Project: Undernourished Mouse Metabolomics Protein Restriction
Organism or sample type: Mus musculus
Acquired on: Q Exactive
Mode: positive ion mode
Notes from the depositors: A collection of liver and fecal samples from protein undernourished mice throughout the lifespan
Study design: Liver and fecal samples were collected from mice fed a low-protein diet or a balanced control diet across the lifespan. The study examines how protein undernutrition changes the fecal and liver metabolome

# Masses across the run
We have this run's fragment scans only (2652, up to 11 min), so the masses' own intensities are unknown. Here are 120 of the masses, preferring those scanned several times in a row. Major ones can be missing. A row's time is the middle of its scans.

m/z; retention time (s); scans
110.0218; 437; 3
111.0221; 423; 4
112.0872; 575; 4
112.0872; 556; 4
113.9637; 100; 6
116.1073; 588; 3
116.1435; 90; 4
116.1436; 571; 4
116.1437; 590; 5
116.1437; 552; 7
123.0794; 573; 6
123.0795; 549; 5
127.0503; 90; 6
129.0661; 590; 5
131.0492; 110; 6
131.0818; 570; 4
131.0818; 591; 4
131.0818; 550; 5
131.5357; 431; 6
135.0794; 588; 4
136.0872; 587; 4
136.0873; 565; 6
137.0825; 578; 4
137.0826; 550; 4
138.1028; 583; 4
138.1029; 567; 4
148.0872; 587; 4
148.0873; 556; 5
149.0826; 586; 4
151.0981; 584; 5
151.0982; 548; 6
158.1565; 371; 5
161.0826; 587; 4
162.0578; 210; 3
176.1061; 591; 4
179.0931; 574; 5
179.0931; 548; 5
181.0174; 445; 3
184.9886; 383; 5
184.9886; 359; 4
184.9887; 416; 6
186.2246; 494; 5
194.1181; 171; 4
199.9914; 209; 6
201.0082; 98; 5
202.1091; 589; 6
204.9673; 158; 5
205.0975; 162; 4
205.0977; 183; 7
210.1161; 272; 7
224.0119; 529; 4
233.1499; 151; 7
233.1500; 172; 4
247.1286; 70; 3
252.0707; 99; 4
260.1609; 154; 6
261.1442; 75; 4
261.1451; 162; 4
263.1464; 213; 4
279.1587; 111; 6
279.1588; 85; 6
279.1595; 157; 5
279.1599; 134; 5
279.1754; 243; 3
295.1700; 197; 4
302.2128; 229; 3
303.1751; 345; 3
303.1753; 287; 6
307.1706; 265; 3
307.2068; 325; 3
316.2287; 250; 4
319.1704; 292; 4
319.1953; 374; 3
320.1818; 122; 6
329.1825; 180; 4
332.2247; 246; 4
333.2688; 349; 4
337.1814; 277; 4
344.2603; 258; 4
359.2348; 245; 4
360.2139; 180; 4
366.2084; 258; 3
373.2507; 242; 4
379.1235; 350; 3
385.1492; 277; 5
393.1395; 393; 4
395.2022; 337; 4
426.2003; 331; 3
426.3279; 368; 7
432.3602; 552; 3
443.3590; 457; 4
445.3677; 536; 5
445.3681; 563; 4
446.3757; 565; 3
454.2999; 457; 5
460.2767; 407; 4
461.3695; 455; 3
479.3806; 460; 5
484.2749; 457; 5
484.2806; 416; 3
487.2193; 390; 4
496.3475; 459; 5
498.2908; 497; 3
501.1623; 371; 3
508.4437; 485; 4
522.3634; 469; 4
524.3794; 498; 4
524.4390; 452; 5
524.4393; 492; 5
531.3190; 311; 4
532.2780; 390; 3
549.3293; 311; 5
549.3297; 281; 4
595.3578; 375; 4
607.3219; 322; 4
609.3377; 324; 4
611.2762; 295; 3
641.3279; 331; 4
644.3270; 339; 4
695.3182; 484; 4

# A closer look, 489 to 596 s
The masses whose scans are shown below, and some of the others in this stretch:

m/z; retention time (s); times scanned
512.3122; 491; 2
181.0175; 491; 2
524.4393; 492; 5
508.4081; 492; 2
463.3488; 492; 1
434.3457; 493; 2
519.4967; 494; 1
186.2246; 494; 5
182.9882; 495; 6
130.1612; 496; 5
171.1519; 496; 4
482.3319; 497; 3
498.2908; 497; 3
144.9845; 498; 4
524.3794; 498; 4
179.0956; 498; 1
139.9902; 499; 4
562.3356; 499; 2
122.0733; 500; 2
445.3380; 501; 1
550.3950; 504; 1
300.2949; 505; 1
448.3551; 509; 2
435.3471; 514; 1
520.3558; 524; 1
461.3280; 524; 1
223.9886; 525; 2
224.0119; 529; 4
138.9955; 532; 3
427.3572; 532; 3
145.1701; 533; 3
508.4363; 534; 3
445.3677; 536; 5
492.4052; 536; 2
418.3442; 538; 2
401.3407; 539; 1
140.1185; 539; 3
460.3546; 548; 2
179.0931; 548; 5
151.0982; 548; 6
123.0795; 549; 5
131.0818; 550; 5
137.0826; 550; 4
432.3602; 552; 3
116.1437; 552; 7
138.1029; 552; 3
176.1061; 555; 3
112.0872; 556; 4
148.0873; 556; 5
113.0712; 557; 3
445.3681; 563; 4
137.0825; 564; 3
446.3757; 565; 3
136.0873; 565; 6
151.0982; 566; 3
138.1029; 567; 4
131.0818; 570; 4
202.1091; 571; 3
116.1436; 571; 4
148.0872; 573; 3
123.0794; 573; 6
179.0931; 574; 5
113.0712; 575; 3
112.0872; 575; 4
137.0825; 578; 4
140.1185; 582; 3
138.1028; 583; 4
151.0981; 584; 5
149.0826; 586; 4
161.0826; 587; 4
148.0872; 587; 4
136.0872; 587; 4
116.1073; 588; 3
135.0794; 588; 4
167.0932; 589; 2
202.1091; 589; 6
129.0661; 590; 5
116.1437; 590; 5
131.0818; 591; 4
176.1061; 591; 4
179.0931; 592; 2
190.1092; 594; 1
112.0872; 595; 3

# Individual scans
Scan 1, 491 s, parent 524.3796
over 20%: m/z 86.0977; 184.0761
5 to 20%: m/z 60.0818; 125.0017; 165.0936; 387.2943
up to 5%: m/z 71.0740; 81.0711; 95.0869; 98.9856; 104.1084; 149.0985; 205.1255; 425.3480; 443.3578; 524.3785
Small ions: 86.0977 C5H12N+, 60.0818 C3H10N+.

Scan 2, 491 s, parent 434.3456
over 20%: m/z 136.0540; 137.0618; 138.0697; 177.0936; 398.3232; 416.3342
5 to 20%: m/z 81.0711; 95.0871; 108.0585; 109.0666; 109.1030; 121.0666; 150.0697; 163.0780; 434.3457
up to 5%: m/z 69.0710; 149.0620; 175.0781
Losses from the precursor: H2O to 416.3342, 2 H2O to 398.3232. Small ions: 81.0711 C6H9+.

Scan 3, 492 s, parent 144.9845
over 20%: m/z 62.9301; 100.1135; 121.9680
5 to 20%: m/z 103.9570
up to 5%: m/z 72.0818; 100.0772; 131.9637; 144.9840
Likely inorganic or metal-containing ion.

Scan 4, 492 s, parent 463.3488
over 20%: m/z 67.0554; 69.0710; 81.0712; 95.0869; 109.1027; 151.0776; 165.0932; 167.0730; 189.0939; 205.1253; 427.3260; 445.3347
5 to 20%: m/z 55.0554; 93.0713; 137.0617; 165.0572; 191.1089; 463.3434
Losses from the precursor: 2 H2O to 427.3260. Small ions: 69.0710 C5H9+, 67.0554 C5H7+, 55.0554 C4H7+.

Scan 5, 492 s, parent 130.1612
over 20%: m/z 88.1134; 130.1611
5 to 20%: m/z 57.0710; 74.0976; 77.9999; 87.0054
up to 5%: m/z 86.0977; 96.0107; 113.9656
Losses from the precursor: C3H6 to 88.1134, C4H8 to 74.0976. Small ions: 74.0976 C4H12N+, 57.0710 C4H9+.

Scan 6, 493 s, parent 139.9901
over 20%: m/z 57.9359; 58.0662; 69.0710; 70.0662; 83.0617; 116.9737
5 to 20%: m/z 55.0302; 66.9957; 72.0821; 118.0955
Not annotated.

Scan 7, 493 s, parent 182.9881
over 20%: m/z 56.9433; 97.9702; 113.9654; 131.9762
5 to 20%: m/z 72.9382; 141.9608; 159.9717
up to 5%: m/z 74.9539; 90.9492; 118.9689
Likely inorganic or metal-containing ion.

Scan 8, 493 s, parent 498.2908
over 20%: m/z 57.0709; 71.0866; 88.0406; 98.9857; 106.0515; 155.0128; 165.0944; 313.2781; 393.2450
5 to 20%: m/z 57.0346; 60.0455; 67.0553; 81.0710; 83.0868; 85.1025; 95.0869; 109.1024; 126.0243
Small ions: 109.1024 C8H13+, 81.0710 C6H9+, 71.0866 C5H11+, 67.0553 C5H7+, 60.0455 C2H6NO+, 57.0709 C4H9+, 57.0346 C3H5O+.

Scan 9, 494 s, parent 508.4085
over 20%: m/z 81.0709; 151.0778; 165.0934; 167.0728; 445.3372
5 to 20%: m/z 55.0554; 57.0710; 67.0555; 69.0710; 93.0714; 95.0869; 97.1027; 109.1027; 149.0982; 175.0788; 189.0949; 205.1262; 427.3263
Small ions: 81.0709 C6H9+, 69.0710 C5H9+, 57.0710 C4H9+, 55.0554 C4H7+.

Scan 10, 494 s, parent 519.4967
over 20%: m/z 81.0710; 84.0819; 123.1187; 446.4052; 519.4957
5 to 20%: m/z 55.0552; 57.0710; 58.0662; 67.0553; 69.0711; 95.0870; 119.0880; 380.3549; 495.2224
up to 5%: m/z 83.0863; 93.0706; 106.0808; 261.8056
Small ions: 93.0706 C7H9+, 84.0819 C5H10N+, 81.0710 C6H9+, 69.0711 C5H9+, 67.0553 C5H7+, 58.0662 C3H8N+, 57.0710 C4H9+, 55.0552 C4H7+.

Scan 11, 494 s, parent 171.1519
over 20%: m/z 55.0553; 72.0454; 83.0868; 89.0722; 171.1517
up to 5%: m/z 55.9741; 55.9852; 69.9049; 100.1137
Small ions: 83.0868 C6H11+, 72.0454 C3H6NO+, 55.0553 C4H7+.

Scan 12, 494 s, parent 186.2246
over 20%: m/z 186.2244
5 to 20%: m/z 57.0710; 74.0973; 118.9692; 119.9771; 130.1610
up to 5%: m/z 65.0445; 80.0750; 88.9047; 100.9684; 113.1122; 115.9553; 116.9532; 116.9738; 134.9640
Losses from the precursor: C4H8 to 130.1610. Small ions: 57.0710 C4H9+.

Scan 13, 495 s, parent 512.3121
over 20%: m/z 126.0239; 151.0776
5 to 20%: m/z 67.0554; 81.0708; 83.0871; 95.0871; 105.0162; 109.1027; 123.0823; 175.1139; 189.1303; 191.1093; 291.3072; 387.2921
Ion formula probably C25H48NNaO6P+. Another ion of the same compound would help confirm this. Some main peaks are unassigned, so the spectrum may be mixed.

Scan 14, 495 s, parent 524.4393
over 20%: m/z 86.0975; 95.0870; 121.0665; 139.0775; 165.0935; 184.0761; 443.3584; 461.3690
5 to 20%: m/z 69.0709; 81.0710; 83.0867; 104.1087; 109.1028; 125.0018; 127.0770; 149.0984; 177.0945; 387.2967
Small ions: 86.0975 C5H12N+, 83.0867 C6H11+, 81.0710 C6H9+, 69.0709 C5H9+.

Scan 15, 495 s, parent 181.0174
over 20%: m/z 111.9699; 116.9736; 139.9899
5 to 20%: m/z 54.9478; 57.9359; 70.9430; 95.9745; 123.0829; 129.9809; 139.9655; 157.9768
Likely inorganic or metal-containing ion.

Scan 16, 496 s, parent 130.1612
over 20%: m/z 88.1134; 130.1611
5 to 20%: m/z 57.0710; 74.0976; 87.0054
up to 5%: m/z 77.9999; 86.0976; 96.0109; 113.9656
Losses from the precursor: C3H6 to 88.1134, C4H8 to 74.0976. Small ions: 74.0976 C4H12N+, 57.0710 C4H9+.

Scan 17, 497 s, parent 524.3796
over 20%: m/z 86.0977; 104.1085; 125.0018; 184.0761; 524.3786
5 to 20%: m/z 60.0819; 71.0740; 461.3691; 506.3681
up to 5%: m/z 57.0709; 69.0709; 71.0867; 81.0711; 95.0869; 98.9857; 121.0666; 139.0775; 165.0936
Small ions: 86.0977 C5H12N+, 60.0819 C3H10N+.

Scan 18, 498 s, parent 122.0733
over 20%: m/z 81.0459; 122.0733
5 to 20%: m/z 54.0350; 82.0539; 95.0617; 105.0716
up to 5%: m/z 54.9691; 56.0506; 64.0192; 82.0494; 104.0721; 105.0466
Losses from the precursor: HCN to 95.0617. Small ions: 81.0459 C4H5N2+, 64.0192 C4H2N+, 54.0350 C3H4N+. Formula candidates: C3H9FN3O+ 0.11.

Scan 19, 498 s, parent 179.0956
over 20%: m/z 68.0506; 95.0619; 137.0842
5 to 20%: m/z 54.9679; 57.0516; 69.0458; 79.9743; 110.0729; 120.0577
Losses from the precursor: C2H2O to 137.0842. Small ions: 69.0458 C3H5N2+, 68.0506 C4H6N+.

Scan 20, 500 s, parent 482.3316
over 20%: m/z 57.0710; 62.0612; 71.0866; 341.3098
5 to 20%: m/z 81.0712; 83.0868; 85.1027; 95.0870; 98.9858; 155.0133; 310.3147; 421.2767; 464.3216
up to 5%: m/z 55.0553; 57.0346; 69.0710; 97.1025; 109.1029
Ion formula probably C27H48NO4S+. The call may need more than this one scan.
Candidates for C27H47NO4S [M+H]+, with the chance of each:
  CC(CCC(=O)NCCS(C)=O)C1CCC2C3C(O)CC4CC(O)CCC4(C)C3CCC12C: 0.10
  CC(CCC(=O)NCCS(C)=O)C1CCC2C3CCC4CC(O)CCC4(C)C3CC(O)C12C: 0.07
  not listed: 0.83
Peak formulas, by exact mass:
  55.0553: C4H7+
  57.0346: C3H5O+
  57.0710: C4H9+
  62.0612: C2H8NO+
  69.0710: C5H9+
  71.0866: C5H11+
  421.2767: C25H41O3S+ (loss of C2H7NO)
  464.3216: C27H46NO3S+ (loss of H2O)

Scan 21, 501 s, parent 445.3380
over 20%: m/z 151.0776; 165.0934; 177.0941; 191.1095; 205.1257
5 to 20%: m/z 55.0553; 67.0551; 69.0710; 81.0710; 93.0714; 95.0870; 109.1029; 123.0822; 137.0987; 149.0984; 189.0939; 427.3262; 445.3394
Small ions: 81.0710 C6H9+, 69.0710 C5H9+, 67.0551 C5H7+, 55.0553 C4H7+.

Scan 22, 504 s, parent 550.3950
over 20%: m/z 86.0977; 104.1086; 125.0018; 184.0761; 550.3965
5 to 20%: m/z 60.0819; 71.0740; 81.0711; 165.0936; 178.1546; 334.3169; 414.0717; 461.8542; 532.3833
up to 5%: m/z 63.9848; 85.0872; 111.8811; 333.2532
Small ions: 86.0977 C5H12N+, 81.0711 C6H9+, 60.0819 C3H10N+.

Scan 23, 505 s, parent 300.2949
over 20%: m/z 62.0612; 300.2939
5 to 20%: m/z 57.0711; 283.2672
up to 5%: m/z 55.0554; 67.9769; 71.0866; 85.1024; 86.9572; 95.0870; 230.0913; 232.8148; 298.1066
Losses from the precursor: NH3 to 283.2672. Small ions: 62.0612 C2H8NO+, 57.0711 C4H9+.

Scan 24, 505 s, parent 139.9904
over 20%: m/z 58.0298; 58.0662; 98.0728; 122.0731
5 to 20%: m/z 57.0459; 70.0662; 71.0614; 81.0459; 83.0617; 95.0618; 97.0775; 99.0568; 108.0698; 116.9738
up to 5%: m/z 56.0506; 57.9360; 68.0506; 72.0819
No annotation.

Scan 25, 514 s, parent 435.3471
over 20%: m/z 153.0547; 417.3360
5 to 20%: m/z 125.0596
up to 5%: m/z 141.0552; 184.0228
Composition C27H47O4+; not identified further.
Peak formulas, by exact mass:
  125.0596: C7H9O2+
  141.0552: C7H9O3+
  153.0547: C8H9O3+
  417.3360: C27H45O3+ (loss of H2O)

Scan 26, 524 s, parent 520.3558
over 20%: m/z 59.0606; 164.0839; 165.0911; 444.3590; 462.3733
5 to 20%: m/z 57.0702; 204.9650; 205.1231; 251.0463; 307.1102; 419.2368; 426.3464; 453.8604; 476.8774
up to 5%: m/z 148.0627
Small ions: 59.0606 C2H7N2+, 57.0702 C4H9+.

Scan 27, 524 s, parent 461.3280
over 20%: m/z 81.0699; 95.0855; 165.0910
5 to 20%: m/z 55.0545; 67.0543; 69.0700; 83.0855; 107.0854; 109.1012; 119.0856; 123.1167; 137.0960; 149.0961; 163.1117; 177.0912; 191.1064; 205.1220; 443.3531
Composition C28H45O5+; not identified further.
Candidates for C28H44O5 [M+H]+, with the chance of each:
  Cc1c(C)c2c(c(C)c1OC(=O)CCC(=O)O)CCC(C)(CCCC(C)CCCC(C)C)O2: 0.10
  Cc1c(C)c2c(c(C)c1O)CCC(C)(CCCC(C)CCCC(C)CCCC(=O)C(=O)O)O2 (in silico): 0.04
  Cc1c(C)c(C(CC(=O)O)C(=O)O)c(C)c2c1OC(C)(CCCC(C)CCCC(C)C)CC2: 0.04
  not listed: 0.82
Peak formulas, by exact mass:
  55.0545: C4H7+
  67.0543: C5H7+
  69.0700: C5H9+
  81.0699: C6H9+
  83.0855: C6H11+
  95.0855: C7H11+
  107.0854: C8H11+
  109.1012: C8H13+
  119.0856: C9H11+
  123.1167: C9H15+
  137.0960: C9H13O+
  149.0961: C10H13O+
  163.1117: C11H15O+
  165.0910: C10H13O2+
  177.0912: C11H13O2+
  191.1064: C12H15O2+
  205.1220: C13H17O2+

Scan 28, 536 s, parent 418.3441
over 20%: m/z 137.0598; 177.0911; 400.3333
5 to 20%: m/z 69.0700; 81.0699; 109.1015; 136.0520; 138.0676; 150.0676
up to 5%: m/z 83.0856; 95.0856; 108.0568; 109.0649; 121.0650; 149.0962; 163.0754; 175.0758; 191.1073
Formula only (level 4): C25H43N3O2, [M+H]+.
Peak formulas, by exact mass:
  69.0700: C5H9+
  81.0699: C6H9+
  95.0856: C7H11+
  109.0649: C7H9O+
  109.1015: C8H13+
  121.0650: C8H9O+
  136.0520: C8H8O2+•
  137.0598: C8H9O2+
  138.0676: C8H10O2+•
  163.0754: C10H11O2+
  177.0911: C11H13O2+
  400.3333: C25H42N3O+ (loss of H2O)

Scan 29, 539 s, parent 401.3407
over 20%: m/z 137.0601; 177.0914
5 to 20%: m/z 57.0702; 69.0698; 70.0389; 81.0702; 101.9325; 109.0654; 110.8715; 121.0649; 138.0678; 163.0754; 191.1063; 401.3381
Composition C27H45O2+; not identified further. Class: Prenol lipids.
Peak formulas, by exact mass:
  57.0702: C4H9+
  69.0698: C5H9+
  81.0702: C6H9+
  109.0654: C7H9O+
  121.0649: C8H9O+
  137.0601: C8H9O2+
  163.0754: C10H11O2+
  177.0914: C11H13O2+
  191.1063: C12H15O2+
  401.3381: precursor

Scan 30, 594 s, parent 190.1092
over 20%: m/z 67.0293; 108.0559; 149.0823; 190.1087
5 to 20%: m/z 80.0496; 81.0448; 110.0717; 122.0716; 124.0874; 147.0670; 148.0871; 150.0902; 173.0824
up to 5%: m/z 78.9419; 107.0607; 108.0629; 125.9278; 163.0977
Composition C9H12N5+; not identified further.
Peak formulas, by exact mass:
  67.0293: C3H3N2+
  80.0496: C5H6N+
  81.0448: C4H5N2+
  108.0559: C5H6N3+ (loss of C4H6N2)
  110.0717: C5H8N3+ (loss of C4H4N2)
  122.0716: C6H8N3+ (loss of C3H4N2)
  124.0874: C6H10N3+ (loss of C3H2N2)
  147.0670: C7H7N4+ (loss of C2H5N)
  148.0871: C8H10N3+ (loss of CH2N2)
  149.0823: C7H9N4+ (loss of C2H3N)
  150.0902: C7H10N4+•
  163.0977: C8H11N4+ (loss of HCN)
  173.0824: C9H9N4+ (loss of NH3)
  190.1087: precursor

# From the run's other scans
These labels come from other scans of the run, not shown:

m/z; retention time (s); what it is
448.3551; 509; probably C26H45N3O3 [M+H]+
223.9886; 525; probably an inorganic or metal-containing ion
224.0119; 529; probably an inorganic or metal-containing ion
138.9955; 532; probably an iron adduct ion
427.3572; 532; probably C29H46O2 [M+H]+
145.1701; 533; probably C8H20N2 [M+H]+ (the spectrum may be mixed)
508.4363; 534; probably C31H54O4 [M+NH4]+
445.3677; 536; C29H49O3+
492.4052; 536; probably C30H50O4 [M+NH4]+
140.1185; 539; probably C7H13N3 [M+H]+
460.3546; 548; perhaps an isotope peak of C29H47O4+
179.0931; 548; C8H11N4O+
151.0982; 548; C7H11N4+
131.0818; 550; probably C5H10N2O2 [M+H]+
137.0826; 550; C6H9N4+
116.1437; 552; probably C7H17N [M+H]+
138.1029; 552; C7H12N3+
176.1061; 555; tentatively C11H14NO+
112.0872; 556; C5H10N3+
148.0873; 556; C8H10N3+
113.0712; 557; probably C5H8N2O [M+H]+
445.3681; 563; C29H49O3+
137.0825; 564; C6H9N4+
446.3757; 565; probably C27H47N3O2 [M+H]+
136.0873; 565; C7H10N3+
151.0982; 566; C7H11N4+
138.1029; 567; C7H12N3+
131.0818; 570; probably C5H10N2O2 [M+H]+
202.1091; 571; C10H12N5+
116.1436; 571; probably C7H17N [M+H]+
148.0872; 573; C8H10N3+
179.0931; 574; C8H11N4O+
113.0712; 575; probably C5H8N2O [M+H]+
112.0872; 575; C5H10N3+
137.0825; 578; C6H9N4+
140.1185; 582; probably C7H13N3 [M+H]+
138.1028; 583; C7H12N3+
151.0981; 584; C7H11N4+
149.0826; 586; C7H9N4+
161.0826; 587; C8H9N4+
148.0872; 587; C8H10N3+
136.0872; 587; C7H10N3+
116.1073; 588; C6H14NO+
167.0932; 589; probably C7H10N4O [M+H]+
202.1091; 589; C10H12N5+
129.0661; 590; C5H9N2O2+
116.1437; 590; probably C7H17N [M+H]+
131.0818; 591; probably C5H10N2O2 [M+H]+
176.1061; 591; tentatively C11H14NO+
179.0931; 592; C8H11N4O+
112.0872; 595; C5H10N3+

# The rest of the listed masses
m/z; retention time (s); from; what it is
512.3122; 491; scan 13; tentatively C25H48NNaO6P+ (the spectrum may be mixed)
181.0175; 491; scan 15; probably an inorganic or metal-containing ion
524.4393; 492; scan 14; not assigned
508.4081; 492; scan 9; not assigned
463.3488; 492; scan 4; not assigned
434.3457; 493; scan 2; not assigned
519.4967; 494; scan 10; not assigned
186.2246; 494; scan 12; not assigned
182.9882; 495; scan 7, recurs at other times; probably an inorganic or metal-containing ion (perhaps background, or a peak's tail)
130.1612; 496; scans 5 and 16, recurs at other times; not assigned (perhaps background, or a peak's tail)
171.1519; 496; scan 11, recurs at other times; not assigned (perhaps background, or a peak's tail)
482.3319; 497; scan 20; tentatively C27H48NO4S+
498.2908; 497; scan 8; not assigned
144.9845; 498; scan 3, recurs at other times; probably an inorganic or metal-containing ion (perhaps background, or a peak's tail)
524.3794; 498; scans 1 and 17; not assigned
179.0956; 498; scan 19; not assigned
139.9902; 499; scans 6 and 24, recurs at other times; not assigned (perhaps background, or a peak's tail)
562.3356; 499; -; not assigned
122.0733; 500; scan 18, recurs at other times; not assigned (perhaps background, or a peak's tail)
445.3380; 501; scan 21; not assigned
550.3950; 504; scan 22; not assigned
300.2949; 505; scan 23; not assigned
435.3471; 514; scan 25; C27H47O4+
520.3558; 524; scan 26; not assigned
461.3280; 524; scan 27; C28H45O5+
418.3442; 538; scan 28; probably C25H43N3O2 [M+H]+
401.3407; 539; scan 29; C27H45O2+
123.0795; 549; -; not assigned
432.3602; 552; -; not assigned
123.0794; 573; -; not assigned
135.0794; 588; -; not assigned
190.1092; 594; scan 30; C9H12N5+